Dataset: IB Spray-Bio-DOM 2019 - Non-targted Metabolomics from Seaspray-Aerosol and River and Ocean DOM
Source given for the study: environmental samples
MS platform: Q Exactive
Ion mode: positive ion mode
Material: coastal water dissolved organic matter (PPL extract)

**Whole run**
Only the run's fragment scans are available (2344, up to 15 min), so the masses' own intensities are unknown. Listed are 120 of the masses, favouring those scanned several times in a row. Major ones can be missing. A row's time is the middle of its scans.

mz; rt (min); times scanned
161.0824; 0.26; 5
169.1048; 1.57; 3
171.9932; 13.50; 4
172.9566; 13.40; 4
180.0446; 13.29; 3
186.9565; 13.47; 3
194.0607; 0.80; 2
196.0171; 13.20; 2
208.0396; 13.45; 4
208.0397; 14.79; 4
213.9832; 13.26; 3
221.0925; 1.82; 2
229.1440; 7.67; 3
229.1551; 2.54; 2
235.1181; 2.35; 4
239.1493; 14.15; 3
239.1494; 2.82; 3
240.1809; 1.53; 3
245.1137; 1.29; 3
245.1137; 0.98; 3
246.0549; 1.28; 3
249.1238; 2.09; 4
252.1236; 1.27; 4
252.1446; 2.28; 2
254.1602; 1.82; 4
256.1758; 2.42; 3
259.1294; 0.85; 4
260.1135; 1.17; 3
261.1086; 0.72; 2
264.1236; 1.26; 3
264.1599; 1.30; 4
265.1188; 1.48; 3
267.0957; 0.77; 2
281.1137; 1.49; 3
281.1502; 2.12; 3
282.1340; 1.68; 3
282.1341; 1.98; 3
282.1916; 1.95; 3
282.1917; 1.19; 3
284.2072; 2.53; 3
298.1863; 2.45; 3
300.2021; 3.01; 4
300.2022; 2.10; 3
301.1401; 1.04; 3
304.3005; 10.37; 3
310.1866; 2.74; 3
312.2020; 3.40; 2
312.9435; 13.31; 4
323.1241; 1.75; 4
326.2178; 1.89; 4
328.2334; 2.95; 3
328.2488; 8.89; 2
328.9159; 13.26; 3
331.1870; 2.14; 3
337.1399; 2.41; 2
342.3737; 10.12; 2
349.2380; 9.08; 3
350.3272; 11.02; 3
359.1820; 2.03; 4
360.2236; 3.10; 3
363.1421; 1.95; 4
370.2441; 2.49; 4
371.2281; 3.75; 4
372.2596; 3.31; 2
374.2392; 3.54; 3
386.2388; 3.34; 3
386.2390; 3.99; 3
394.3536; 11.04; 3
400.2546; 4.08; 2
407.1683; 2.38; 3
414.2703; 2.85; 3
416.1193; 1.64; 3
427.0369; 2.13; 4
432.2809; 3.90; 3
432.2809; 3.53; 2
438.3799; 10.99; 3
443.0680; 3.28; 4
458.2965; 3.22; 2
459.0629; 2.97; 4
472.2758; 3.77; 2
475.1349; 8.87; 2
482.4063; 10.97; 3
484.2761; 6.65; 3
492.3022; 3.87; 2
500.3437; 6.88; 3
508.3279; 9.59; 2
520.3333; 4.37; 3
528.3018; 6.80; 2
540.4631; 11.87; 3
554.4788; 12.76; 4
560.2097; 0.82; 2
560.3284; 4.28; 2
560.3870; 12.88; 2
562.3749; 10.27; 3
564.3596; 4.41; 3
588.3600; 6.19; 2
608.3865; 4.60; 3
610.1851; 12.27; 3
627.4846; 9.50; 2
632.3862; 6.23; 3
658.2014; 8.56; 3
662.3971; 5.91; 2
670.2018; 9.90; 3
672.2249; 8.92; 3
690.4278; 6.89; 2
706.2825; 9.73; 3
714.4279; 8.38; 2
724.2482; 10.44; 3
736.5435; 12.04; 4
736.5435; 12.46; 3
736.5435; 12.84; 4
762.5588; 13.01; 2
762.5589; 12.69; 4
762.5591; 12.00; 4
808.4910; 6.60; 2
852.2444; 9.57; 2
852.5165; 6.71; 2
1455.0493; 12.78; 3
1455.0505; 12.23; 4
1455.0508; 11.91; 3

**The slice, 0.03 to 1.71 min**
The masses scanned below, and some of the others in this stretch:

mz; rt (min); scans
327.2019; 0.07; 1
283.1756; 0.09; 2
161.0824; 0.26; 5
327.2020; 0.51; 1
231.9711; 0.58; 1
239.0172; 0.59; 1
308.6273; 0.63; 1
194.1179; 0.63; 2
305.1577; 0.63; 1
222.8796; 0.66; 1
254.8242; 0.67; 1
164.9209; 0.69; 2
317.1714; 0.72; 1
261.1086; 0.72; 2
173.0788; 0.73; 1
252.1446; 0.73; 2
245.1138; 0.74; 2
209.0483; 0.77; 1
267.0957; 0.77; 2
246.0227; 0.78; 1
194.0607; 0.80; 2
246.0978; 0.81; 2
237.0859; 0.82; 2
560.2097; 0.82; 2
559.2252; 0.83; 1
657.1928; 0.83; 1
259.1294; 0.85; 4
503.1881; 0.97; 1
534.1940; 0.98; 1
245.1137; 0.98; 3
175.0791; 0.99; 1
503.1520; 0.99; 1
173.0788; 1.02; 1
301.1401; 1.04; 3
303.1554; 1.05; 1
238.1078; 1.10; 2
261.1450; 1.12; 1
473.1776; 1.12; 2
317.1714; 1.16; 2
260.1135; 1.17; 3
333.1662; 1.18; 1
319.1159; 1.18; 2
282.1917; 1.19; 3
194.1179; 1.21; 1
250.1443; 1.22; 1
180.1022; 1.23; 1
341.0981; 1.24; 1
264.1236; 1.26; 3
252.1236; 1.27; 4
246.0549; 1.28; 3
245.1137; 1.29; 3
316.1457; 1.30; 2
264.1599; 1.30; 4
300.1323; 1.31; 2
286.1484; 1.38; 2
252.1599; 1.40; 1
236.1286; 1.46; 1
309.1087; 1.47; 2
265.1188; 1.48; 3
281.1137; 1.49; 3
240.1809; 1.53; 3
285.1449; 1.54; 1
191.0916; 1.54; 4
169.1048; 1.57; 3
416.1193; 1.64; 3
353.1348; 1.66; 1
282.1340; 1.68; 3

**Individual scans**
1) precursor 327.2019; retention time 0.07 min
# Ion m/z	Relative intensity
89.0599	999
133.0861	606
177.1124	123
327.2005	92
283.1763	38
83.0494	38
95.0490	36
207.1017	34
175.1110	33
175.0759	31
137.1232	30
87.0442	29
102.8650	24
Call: Fragment formulas: 177.1124 C8H17O4+, 89.0599 C4H9O2+. heptaethylene glycol, OCCOCCOCCOCCOCCOCCOCCO; C14H30O8, [M+H]+. No standard was run. Estimated probability 0.97. Likely class: Organooxygen compounds.
Ranked candidates for C14H30O8 [M+H]+: 0.97 heptaethylene glycol, OCCOCCOCCOCCOCCOCCOCCO; 0.03 something else

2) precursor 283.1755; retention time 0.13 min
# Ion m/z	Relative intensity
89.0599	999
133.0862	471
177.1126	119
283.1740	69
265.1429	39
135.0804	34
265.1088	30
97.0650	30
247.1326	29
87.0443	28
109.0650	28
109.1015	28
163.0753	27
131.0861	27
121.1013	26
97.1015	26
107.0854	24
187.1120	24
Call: Tentative: Hexaethylene glycol (C12H26O7, [M+H]+), C(COCCO)OCCOCCOCCOCCO, or a close isomer. Belongs to Organic oxygen compounds > Organooxygen compounds.

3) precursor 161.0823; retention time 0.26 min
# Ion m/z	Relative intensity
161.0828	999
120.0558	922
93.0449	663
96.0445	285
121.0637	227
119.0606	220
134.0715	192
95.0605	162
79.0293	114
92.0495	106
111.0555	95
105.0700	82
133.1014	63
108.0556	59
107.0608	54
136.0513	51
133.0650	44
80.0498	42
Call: Peaks explained: 134.0715 C7H8N3+, 120.0558 C6H6N3+, 119.0606 C7H7N2+, 93.0449 C5H5N2+. Composition C8H9N4+; not identified further. Estimated probability 0.97.

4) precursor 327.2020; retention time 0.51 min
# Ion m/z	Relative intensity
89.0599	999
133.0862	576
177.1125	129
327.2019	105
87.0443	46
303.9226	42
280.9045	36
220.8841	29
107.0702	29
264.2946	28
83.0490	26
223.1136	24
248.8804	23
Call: heptaethylene glycol, OCCOCCOCCOCCOCCOCCOCCO; C14H30O8, [M+H]+. No standard was run. Estimated probability 0.96. Likely class: Organooxygen compounds.
Ranked candidates for C14H30O8 [M+H]+: 0.96 heptaethylene glycol, OCCOCCOCCOCCOCCOCCOCCO; 0.04 something else

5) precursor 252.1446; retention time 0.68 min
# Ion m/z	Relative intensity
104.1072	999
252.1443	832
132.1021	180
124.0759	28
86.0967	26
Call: Best ion formula, uncertain: C10H22NO6+. Estimated probability 0.80.

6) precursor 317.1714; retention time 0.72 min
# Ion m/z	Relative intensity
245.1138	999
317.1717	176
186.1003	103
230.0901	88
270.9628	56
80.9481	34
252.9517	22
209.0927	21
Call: Likely formula C14H24N2O6 ([M+H]+, ion C14H25N2O6+). Estimated probability 0.73. Likely class: Carboxylic acids and derivatives.

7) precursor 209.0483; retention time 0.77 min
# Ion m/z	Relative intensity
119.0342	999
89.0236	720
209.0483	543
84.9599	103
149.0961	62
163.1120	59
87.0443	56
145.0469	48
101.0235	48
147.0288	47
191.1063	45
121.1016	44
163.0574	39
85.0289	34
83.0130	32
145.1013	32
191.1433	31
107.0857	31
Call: Best ion formula, uncertain: C7H13O5S+. Estimated probability 0.69.

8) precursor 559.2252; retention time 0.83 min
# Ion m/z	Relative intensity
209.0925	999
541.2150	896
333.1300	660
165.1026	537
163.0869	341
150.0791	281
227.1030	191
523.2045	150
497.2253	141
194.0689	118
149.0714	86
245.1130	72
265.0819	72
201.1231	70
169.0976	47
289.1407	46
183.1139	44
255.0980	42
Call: Mass differences fit H2O to 541.2150, 2 H2O to 523.2045. Candidate ion formulas, none certain: C23H35N4O12+ 0.73. Top candidate: [M+H]+ of C23H34N4O12. Under C23H35N4O12+: assigned ions: 541.2150 C23H33N4O11+, 209.0925 C10H13N2O3+. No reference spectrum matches.

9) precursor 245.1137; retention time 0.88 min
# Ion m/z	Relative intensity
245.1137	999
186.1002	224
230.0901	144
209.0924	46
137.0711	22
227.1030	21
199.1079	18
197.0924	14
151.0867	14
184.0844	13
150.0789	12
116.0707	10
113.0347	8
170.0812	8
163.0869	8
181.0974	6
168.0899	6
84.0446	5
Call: Composition C10H17N2O5+; not identified further. Estimated probability 1.00. Likely class: Carboxylic acids and derivatives.

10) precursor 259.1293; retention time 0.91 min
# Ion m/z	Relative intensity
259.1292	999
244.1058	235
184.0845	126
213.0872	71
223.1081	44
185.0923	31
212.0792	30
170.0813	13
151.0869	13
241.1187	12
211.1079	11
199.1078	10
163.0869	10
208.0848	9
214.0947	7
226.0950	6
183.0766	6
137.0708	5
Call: Fragment formulas: 223.1081 C11H15N2O3+, 213.0872 C9H13N2O4+, 185.0923 C8H13N2O3+, 170.0813 C8H12NO3+. Likely formula C11H18N2O5 ([M+H]+, ion C11H19N2O5+). Estimated probability 1.00.
Ranked candidates for C11H18N2O5 [M+H]+: 0.29 aplysiapalythine C, CN=C1CC(O)(CO)CC(NCC(=O)O)=C1OC; 0.06 COC1=C(NC=C(O)CO)CC(O)(CO)CC1=N (in silico); 0.65 something else

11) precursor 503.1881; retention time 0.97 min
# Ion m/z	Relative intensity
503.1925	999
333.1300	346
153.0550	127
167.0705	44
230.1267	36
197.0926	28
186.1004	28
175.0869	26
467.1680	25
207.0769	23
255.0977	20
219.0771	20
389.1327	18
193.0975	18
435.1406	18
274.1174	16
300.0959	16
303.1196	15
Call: Candidate ion formulas, none certain: C21H31N2O12+ 0.82. Under C21H31N2O12+: assigned product ions: 467.1680 C21H27N2O10+, 333.1300 C13H21N2O8+, 197.0926 C9H13N2O3+, 175.0869 C10H11N2O+, 167.0705 C9H11O3+, 153.0550 C8H9O3+. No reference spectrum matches.

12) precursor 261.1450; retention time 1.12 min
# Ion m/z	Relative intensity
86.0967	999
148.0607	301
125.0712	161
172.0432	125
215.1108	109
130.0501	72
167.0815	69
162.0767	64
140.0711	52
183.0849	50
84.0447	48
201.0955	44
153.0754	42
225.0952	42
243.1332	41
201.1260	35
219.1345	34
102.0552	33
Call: Best ion formula, uncertain: C11H21N2O5+. This spectrum alone may not be enough to confirm it. Estimated probability 0.63.

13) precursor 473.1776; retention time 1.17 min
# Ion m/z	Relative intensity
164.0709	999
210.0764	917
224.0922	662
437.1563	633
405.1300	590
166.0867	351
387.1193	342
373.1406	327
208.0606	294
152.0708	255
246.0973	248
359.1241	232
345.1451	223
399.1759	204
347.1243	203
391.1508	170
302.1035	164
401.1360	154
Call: Probably not a sample metabolite as such: calcium adduct ion, CaC16H35NO12+. Estimated probability 0.56.

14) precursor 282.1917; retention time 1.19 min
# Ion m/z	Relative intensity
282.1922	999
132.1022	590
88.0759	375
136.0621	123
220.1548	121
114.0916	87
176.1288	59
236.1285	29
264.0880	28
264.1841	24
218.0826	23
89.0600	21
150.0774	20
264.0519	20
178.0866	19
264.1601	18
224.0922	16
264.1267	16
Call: Likely formula C12H27NO6 ([M+H]+, ion C12H28NO6+). Estimated probability 0.97.

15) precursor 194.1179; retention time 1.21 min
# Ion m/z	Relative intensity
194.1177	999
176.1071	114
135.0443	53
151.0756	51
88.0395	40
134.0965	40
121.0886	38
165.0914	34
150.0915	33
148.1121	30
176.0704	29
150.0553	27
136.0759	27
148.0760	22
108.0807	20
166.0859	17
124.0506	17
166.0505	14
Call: Composition C11H16NO2+; not identified further. Estimated probability 0.98.

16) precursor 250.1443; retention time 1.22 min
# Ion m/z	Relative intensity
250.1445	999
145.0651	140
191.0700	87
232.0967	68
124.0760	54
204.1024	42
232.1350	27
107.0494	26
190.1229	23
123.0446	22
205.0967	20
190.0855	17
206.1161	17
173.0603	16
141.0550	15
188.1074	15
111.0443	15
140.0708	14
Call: Composition C14H20NO3+; not identified further. Estimated probability 0.98.

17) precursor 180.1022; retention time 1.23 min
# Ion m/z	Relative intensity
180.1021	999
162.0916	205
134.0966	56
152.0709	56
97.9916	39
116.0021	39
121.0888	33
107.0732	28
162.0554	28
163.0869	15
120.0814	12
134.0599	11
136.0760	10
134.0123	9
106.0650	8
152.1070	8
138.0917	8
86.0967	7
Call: Likely formula C10H13NO2 ([M+H]+, ion C10H14NO2+). Estimated probability 0.92.
Ranked candidates for C10H13NO2 [M+H]+: 0.20 fusaric acid, CCCCc1ccc(C(=O)O)nc1; 0.04 3-(5-ethyl-2-pyridinyl)propanoic acid, CCc1ccc(CCC(=O)O)nc1; 0.76 something else

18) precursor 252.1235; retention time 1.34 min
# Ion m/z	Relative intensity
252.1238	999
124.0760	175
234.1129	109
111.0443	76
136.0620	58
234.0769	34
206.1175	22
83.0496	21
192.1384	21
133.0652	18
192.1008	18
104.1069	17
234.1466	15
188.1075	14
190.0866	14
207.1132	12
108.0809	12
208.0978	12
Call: Fragment formulas: 234.1129 C13H16NO3+, 124.0760 C7H10NO+, 111.0443 C6H7O2+. Composition C13H18NO4+; not identified further. Estimated probability 1.00.

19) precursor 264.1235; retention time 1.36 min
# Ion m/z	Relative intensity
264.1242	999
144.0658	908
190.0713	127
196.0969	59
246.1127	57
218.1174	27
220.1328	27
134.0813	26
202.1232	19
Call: Likely formula C14H17NO4 ([M+H]+, ion C14H18NO4+). Estimated probability 0.78.
Ranked candidates for C14H17NO4 [M+H]+: 0.31 2-morpholin-4-yl-4-oxo-4-phenylbutanoic acid, O=C(CC(C(=O)O)N1CCOCC1)c1ccccc1; 0.69 something else

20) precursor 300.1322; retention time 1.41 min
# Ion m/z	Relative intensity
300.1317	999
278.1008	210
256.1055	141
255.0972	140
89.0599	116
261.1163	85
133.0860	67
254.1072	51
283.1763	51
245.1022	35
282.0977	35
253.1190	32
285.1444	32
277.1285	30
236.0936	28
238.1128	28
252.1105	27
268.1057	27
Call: Mass differences fit CH4O to 268.1057. Low-mass fragments fit 89.0599 C4H9O2+. No formula scored well. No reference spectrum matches.

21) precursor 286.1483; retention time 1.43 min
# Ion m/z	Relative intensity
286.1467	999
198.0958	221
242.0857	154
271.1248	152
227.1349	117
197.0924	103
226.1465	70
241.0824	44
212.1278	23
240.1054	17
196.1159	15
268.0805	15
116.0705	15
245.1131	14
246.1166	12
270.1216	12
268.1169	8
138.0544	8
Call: Composition C13H21N2O5+; not identified further. What was isolated is the M+1 isotope of that ion.

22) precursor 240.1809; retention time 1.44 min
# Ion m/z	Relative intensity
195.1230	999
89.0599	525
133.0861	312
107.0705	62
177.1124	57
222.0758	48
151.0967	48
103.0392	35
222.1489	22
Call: Likely formula C10H22O5 ([M+NH4]+, ion C10H26NO5+). Estimated probability 0.94. Likely class: Organooxygen compounds.
Ranked candidates for C10H22O5 [M+NH4]+: 0.43 3,6,9,12-Tetraoxatetradecan-1-ol, CCOCCOCCOCCOCCO; 0.57 something else

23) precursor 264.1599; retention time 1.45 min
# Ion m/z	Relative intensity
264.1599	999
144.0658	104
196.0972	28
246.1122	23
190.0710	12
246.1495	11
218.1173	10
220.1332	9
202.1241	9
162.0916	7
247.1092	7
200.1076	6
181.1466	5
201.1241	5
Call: Composition C15H22NO3+; not identified further. Estimated probability 0.94.

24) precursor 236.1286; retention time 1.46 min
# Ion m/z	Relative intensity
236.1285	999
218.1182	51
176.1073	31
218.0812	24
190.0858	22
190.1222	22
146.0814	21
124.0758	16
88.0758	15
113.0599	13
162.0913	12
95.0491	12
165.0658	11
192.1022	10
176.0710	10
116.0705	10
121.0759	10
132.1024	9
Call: Composition C13H18NO3+; not identified further. Estimated probability 0.99.

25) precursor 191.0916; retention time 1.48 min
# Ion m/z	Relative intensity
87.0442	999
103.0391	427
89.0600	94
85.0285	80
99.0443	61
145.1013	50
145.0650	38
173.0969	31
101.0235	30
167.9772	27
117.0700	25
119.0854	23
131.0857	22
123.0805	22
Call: Composition C8H15O5+; not identified further. Estimated probability 0.98.

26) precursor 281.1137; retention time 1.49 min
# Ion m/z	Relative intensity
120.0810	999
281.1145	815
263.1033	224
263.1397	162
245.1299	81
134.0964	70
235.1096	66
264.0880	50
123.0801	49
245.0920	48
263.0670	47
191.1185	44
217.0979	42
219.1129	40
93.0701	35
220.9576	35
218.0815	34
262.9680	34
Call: Likely formula C13H16N2O5 ([M+H]+, ion C13H17N2O5+). Estimated probability 0.85.

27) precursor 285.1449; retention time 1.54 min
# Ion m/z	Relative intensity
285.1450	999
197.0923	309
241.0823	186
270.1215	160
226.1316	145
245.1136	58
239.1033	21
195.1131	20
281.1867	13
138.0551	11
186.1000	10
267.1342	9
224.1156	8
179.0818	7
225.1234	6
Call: [M+H]+, C13H20N2O5, CC=CNC1=C(OC)C(=NCC(=O)O)CC(O)(CO)C1, Palythene [level 2] The isomer CCC=NC1=C(OC)C(=NCC(=O)O)CC(O)(CO)C1 fits about as well. Compound class: Carboxylic acids and derivatives.

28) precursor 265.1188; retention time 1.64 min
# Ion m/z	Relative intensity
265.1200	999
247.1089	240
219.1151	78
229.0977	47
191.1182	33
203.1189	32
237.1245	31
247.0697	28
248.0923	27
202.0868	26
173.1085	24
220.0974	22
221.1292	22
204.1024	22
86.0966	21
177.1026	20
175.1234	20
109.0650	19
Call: Assigned product ions: 247.1089 C13H15N2O3+, 229.0977 C13H13N2O2+. Composition C13H17N2O4+; not identified further. Estimated probability 1.00.

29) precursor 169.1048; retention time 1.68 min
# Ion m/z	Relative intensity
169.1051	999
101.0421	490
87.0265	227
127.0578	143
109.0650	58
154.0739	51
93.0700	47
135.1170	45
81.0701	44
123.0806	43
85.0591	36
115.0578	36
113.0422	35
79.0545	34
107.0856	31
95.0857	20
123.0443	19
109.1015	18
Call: Composition C10H17S+; not identified further. Estimated probability 1.00.

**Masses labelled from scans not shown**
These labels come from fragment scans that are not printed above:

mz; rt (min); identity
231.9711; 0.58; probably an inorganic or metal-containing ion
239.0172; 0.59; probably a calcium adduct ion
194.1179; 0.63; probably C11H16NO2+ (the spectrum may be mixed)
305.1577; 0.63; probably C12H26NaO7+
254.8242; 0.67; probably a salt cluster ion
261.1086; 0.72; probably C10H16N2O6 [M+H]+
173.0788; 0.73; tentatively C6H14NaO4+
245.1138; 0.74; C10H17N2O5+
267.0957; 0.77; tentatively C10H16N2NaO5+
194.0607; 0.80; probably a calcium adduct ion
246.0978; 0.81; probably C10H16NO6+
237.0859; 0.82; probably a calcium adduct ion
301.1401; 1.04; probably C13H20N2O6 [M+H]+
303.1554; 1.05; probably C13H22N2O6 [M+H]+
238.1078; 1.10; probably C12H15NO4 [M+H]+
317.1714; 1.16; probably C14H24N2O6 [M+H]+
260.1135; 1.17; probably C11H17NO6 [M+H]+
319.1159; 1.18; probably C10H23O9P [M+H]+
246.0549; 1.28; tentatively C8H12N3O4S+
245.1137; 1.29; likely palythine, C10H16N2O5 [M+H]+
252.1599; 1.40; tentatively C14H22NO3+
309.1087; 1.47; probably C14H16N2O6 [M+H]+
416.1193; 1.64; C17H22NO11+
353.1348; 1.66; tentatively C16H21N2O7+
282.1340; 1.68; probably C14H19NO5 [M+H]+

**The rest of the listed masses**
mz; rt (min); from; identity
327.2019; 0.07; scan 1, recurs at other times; heptaethylene glycol, C14H30O8 [M+H]+, usually a lab contaminant (perhaps background, or a peak's tail)
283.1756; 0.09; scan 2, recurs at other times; tentatively Hexaethylene glycol or an isomer, C12H26O7 [M+H]+, usually a lab contaminant (perhaps background, or a peak's tail)
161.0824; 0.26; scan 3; C8H9N4+
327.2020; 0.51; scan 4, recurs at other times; heptaethylene glycol, C14H30O8 [M+H]+, usually a lab contaminant (perhaps background, or a peak's tail)
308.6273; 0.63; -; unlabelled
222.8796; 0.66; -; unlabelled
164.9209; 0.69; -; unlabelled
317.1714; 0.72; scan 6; probably C14H24N2O6 [M+H]+
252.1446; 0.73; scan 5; tentatively C10H22NO6+
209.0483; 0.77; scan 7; tentatively C7H13O5S+
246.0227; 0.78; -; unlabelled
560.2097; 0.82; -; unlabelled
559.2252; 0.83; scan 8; unlabelled
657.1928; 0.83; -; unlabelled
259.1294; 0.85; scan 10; probably C11H18N2O5 [M+H]+
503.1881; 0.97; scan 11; unlabelled
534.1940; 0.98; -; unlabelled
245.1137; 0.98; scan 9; C10H17N2O5+
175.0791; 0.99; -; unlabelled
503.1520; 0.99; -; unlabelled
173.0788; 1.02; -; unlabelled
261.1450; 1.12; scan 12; tentatively C11H21N2O5+
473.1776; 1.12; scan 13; probably a calcium adduct ion
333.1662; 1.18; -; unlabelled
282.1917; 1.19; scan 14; probably C12H27NO6 [M+H]+
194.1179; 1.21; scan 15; C11H16NO2+
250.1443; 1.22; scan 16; C14H20NO3+
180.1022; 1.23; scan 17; probably C10H13NO2 [M+H]+
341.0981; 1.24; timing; probably [M+Na]+ of the molecule that gives 319.1159 (C10H23O9P)
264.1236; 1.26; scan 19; probably C14H17NO4 [M+H]+
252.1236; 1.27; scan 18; C13H18NO4+
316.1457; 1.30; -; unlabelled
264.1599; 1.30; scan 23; C15H22NO3+
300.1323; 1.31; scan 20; unlabelled
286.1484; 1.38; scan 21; perhaps an isotope peak of C13H21N2O5+
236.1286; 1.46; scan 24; C13H18NO3+
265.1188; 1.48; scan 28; C13H17N2O4+
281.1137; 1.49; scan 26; probably C13H16N2O5 [M+H]+
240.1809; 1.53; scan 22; probably C10H22O5 [M+NH4]+
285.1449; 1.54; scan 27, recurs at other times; putatively Palythene or an isomer, C13H20N2O5 [M+H]+ (perhaps background, or a peak's tail)
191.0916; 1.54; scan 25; C8H15O5+
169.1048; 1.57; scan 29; C10H17S+

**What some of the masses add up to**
- At 1.18 min, 2 masses probably come from one molecule, C10H23O9P: 319.1159 [M+H]+ and 341.0981 [M+Na]+.